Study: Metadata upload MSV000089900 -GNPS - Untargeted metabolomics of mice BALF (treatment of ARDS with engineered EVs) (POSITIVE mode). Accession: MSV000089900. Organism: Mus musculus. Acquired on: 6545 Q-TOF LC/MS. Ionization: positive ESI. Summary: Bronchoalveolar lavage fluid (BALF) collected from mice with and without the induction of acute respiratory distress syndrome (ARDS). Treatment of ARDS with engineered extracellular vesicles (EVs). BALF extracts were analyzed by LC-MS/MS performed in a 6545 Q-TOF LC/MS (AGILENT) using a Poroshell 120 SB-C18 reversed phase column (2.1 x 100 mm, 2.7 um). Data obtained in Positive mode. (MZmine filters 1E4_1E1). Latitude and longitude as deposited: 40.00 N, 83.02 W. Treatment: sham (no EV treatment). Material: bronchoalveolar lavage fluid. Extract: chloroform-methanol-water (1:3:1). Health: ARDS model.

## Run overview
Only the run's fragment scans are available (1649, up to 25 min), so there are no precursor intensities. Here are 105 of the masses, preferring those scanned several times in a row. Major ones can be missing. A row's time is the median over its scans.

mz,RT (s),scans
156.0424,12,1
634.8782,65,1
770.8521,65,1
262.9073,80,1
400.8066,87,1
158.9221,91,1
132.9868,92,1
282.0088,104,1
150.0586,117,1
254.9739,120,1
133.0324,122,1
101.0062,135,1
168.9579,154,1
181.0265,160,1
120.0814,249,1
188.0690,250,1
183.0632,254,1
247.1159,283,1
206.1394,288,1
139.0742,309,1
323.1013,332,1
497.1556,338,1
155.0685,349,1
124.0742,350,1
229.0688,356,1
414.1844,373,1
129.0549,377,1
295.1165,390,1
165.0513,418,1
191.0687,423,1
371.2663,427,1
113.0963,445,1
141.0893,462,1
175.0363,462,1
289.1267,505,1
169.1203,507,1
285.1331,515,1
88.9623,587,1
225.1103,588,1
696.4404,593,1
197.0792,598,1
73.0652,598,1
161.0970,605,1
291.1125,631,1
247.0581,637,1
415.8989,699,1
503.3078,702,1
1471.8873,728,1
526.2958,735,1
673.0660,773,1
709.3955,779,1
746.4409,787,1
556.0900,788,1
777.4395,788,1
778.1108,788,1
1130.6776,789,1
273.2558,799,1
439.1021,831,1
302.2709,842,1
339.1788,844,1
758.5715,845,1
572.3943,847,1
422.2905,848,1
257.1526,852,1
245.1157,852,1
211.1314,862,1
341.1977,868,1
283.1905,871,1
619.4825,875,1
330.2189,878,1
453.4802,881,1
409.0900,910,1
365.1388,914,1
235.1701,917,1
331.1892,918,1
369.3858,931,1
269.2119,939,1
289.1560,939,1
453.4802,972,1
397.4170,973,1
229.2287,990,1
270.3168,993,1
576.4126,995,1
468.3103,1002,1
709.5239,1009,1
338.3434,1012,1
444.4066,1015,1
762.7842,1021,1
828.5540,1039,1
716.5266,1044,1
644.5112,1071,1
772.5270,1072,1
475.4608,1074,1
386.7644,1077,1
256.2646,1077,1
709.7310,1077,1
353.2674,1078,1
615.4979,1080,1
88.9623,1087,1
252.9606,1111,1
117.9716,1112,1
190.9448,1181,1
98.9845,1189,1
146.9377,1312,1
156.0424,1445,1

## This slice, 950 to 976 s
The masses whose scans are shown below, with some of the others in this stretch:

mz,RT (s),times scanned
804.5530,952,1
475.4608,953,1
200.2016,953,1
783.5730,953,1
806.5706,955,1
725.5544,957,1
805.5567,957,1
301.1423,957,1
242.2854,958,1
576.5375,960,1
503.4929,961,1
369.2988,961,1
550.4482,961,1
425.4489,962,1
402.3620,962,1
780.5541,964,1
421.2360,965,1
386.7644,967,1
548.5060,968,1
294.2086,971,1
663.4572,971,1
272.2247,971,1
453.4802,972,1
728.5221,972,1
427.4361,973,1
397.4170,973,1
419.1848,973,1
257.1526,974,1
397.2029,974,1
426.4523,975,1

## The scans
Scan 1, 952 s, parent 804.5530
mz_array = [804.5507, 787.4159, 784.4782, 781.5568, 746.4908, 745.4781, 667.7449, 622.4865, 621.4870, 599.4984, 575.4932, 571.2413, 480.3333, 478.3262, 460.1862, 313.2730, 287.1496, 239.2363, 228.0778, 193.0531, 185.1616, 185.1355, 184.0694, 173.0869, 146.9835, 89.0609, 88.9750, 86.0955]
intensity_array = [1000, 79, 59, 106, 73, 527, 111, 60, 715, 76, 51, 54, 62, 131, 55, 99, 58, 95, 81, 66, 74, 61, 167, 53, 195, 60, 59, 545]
Ion C44H80NNaO8P+, likely [M+Na]+ of C44H80NO8P; structure open.
Assigned peaks:
  228.0778 C14H12O3+•
  478.3262 C22H50NNaO6P+
  745.4781 C41H71NaO8P+ (C3H9N lost)
  746.4908 C41H72NaO8P+•
  804.5507 precursor

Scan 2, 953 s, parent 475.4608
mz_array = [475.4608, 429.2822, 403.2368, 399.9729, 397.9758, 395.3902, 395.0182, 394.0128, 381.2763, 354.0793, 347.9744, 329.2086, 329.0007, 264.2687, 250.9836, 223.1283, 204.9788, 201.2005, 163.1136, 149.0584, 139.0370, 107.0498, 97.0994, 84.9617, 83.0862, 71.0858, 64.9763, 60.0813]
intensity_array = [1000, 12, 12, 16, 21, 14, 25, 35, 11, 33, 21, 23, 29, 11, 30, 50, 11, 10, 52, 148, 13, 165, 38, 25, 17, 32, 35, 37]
Best ion formula, uncertain: C29H60N2NaO+. Another ion of the same compound would help confirm this.

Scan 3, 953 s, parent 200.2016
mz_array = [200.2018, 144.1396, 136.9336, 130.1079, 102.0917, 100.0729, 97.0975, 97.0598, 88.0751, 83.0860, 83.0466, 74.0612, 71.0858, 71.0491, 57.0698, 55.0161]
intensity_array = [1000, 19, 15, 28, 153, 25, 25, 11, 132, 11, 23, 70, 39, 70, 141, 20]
Ion C12H26NO+, likely [M+H]+ of C12H25NO; structure open. This scan alone may not settle the call.
Assigned peaks:
  57.0698 C4H9+
  71.0491 C4H7O+
  71.0858 C5H11+
  74.0612 C3H8NO+
  83.0860 C6H11+
  88.0751 C4H10NO+
  102.0917 C5H12NO+ (C7H14 lost)
  144.1396 C8H18NO+ (C4H8 lost)
  200.2018 precursor

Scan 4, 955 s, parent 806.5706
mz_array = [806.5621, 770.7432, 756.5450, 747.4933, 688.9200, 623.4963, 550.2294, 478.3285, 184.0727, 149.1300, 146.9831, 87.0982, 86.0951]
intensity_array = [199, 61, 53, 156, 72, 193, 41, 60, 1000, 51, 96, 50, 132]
Ion formula C46H81NO8P+; adduct and structure open. Likely class: Glycerophospholipids.
Assigned peaks:
  478.3285 C24H49NO6P+
  806.5621 precursor

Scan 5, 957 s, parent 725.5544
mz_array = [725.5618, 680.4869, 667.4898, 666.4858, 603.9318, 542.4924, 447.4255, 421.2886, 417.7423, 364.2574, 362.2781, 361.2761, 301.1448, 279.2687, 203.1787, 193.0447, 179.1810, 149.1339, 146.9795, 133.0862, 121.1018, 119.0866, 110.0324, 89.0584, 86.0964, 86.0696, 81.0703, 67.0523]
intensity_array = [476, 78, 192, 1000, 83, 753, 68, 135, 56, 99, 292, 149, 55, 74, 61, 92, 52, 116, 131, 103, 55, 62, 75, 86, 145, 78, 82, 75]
No annotation.

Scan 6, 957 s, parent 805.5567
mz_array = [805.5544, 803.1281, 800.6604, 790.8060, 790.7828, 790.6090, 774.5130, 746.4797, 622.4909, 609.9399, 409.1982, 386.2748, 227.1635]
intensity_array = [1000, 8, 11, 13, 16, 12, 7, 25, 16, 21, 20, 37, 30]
Ion formula C44H80NNaO8P+; adduct and structure open. The selected precursor is its M+1 isotope peak.

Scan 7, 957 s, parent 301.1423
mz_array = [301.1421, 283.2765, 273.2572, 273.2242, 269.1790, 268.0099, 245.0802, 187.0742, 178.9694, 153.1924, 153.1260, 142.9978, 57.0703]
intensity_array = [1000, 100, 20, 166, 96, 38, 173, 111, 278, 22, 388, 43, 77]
Ion C16H22NaO4+, likely [M+Na]+ of C16H22O4; structure open.
Assigned peaks:
  57.0703 C4H9+
  153.1260 C8H18NaO+
  187.0742 C10H12NaO2+
  245.0802 C12H14NaO4+ (C4H8 lost)
  301.1421 precursor
Possible structures for C16H22O4 [M+Na]+ (probability):
  Dibutyl phthalate, CCCCOC(=O)c1ccccc1C(=O)OCCCC 0.33
  Diisobutyl phthalate, CC(C)COC(=O)c1ccccc1C(=O)OCC(C)C 0.12
  none of these 0.55

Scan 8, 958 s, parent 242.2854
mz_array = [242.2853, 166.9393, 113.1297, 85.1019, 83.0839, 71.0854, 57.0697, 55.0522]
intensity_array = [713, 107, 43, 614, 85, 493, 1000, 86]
Ion formula C16H36N+; adduct and structure open.
Assigned peaks:
  57.0697 C4H9+
  71.0854 C5H11+
  85.1019 C6H13+
  242.2853 precursor

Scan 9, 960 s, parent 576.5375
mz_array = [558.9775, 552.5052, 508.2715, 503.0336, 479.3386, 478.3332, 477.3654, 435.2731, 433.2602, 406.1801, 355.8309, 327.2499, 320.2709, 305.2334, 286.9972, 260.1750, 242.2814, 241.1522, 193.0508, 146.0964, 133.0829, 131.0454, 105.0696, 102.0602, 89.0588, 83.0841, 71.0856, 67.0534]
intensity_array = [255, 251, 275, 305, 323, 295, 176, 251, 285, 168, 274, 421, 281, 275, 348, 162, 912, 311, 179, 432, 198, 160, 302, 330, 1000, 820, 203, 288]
Unknown.

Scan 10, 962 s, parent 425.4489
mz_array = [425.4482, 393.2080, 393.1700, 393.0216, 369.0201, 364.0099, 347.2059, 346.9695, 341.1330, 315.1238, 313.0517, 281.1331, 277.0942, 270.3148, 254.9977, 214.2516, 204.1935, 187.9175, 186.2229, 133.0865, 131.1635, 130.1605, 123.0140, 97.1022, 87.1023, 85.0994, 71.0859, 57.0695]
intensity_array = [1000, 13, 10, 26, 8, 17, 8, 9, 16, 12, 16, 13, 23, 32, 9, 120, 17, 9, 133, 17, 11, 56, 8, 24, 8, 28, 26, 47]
Best ion formula, uncertain: C27H57N2O+.

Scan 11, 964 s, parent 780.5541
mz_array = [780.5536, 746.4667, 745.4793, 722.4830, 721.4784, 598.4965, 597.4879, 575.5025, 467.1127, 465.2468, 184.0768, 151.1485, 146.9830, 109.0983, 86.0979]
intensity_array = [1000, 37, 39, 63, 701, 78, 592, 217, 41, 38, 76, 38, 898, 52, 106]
Ion C42H80NNaO8P+, likely [M+Na]+ of C42H80NO8P; structure open. Likely class: Glycerophospholipids.
Assigned peaks:
  146.9830 C2H5NaO4P+
  151.1485 C11H19+
  184.0768 C12H10NO+
  721.4784 C39H71NaO8P+ (C3H9N lost)
  780.5536 precursor

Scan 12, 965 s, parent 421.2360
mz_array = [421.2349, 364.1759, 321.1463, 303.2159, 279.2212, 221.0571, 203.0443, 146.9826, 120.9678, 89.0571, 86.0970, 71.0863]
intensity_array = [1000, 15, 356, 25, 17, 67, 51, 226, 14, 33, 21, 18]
Ion formula C18H39NaO7P+; adduct and structure open. This scan alone may not settle the call.

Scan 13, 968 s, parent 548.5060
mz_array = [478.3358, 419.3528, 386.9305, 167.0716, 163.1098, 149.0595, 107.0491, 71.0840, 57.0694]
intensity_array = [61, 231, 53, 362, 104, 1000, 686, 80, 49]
Likely Irganox 1076, CCCCCCCCCCCCCCCCCCOC(=O)CCc1cc(C(C)(C)C)c(O)c(C(C)(C)C)c1 or a close isomer (C35H62O3, [M+NH4]+). Likely class: Fatty Acyls.
Assigned peaks:
  57.0694 C4H9+
  107.0491 C7H7O+
  149.0595 C9H9O2+
  167.0716 C9H11O3+
  419.3528 C27H47O3+

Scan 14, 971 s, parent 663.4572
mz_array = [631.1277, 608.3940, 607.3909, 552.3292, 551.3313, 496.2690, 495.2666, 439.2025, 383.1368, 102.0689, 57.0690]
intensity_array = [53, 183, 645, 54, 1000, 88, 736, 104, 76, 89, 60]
Best ion formula, uncertain: C42H64O4P+. The call may need more than this one scan.
Assigned peaks:
  495.2666 C30H40O4P+
  551.3313 C34H48O4P+
  607.3909 C38H56O4P+ (C4H8 lost)

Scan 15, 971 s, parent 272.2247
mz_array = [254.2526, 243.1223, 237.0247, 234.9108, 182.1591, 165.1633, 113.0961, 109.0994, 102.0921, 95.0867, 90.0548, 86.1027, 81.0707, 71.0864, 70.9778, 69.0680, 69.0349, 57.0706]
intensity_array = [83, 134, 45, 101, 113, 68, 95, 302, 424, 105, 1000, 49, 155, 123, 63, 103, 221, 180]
Unknown.

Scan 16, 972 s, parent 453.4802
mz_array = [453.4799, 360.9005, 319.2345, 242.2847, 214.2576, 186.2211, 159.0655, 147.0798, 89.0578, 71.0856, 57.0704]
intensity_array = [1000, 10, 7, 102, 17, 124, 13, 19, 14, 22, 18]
Unassigned.

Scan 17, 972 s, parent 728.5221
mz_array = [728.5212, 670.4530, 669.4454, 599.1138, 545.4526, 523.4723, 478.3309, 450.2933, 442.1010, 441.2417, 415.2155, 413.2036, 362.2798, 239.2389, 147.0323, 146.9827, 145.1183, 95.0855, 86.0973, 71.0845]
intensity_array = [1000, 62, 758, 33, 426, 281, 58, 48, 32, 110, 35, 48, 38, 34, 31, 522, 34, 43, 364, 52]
Best ion formula, uncertain: C38H76NNaO8P+.

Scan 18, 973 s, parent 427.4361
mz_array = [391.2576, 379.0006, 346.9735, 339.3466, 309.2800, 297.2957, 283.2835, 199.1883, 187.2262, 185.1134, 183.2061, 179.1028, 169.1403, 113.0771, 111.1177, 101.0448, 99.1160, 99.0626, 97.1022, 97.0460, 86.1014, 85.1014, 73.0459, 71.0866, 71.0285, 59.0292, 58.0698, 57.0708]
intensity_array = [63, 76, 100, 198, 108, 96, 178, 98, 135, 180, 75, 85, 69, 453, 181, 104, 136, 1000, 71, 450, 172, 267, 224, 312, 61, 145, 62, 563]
No annotation.

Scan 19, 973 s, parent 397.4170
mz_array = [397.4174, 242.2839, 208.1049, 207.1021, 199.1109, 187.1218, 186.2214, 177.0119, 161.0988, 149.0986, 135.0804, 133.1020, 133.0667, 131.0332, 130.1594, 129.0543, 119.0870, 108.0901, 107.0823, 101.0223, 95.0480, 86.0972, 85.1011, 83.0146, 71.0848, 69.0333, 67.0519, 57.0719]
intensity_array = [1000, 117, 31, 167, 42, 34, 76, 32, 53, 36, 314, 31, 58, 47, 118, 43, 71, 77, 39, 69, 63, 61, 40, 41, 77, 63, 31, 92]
Ion C25H53N2O+, likely [M+H]+ of C25H52N2O; structure open.

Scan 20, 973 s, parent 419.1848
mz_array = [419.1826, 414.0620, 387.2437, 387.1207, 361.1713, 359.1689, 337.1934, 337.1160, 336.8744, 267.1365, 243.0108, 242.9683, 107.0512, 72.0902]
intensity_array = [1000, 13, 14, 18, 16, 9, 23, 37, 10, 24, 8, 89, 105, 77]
Ion formula C24H28NaO5+; adduct and structure open. Another ion of the same compound would help confirm this.

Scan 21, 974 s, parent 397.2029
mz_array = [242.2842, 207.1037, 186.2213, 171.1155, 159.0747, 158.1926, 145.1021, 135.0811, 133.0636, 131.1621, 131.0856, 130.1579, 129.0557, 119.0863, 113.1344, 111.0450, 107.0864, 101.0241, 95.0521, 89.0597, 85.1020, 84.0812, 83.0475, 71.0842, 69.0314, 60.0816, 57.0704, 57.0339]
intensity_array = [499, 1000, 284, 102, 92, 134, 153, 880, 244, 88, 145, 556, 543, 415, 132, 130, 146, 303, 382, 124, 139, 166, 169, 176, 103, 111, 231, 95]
No annotation.

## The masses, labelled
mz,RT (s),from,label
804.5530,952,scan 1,probably C44H80NO8P [M+Na]+
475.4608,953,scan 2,tentatively C29H60N2NaO+
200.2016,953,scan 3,probably C12H25NO [M+H]+
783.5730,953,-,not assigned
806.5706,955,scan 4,C46H81NO8P+
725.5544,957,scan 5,not assigned
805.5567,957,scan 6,perhaps an isotope peak of C44H80NNaO8P+
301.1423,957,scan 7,probably C16H22O4 [M+Na]+
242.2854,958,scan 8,C16H36N+
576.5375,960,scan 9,not assigned
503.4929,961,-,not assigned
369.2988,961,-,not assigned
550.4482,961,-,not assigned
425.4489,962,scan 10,tentatively C27H57N2O+
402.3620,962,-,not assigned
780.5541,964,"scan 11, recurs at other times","probably C42H80NO8P [M+Na]+ (perhaps background, or a peak's tail)"
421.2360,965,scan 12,probably C18H39NaO7P+
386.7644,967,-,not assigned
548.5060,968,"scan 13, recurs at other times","likely Irganox 1076 or an isomer, C35H62O3 [M+NH4]+, usually a lab contaminant (perhaps background, or a peak's tail)"
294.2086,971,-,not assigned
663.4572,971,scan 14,tentatively C42H64O4P+
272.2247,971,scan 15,not assigned
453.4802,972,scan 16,not assigned
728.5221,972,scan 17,tentatively C38H76NNaO8P+
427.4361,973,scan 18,not assigned
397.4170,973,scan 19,probably C25H52N2O [M+H]+
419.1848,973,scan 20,probably C24H28NaO5+
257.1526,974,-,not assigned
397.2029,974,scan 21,not assigned
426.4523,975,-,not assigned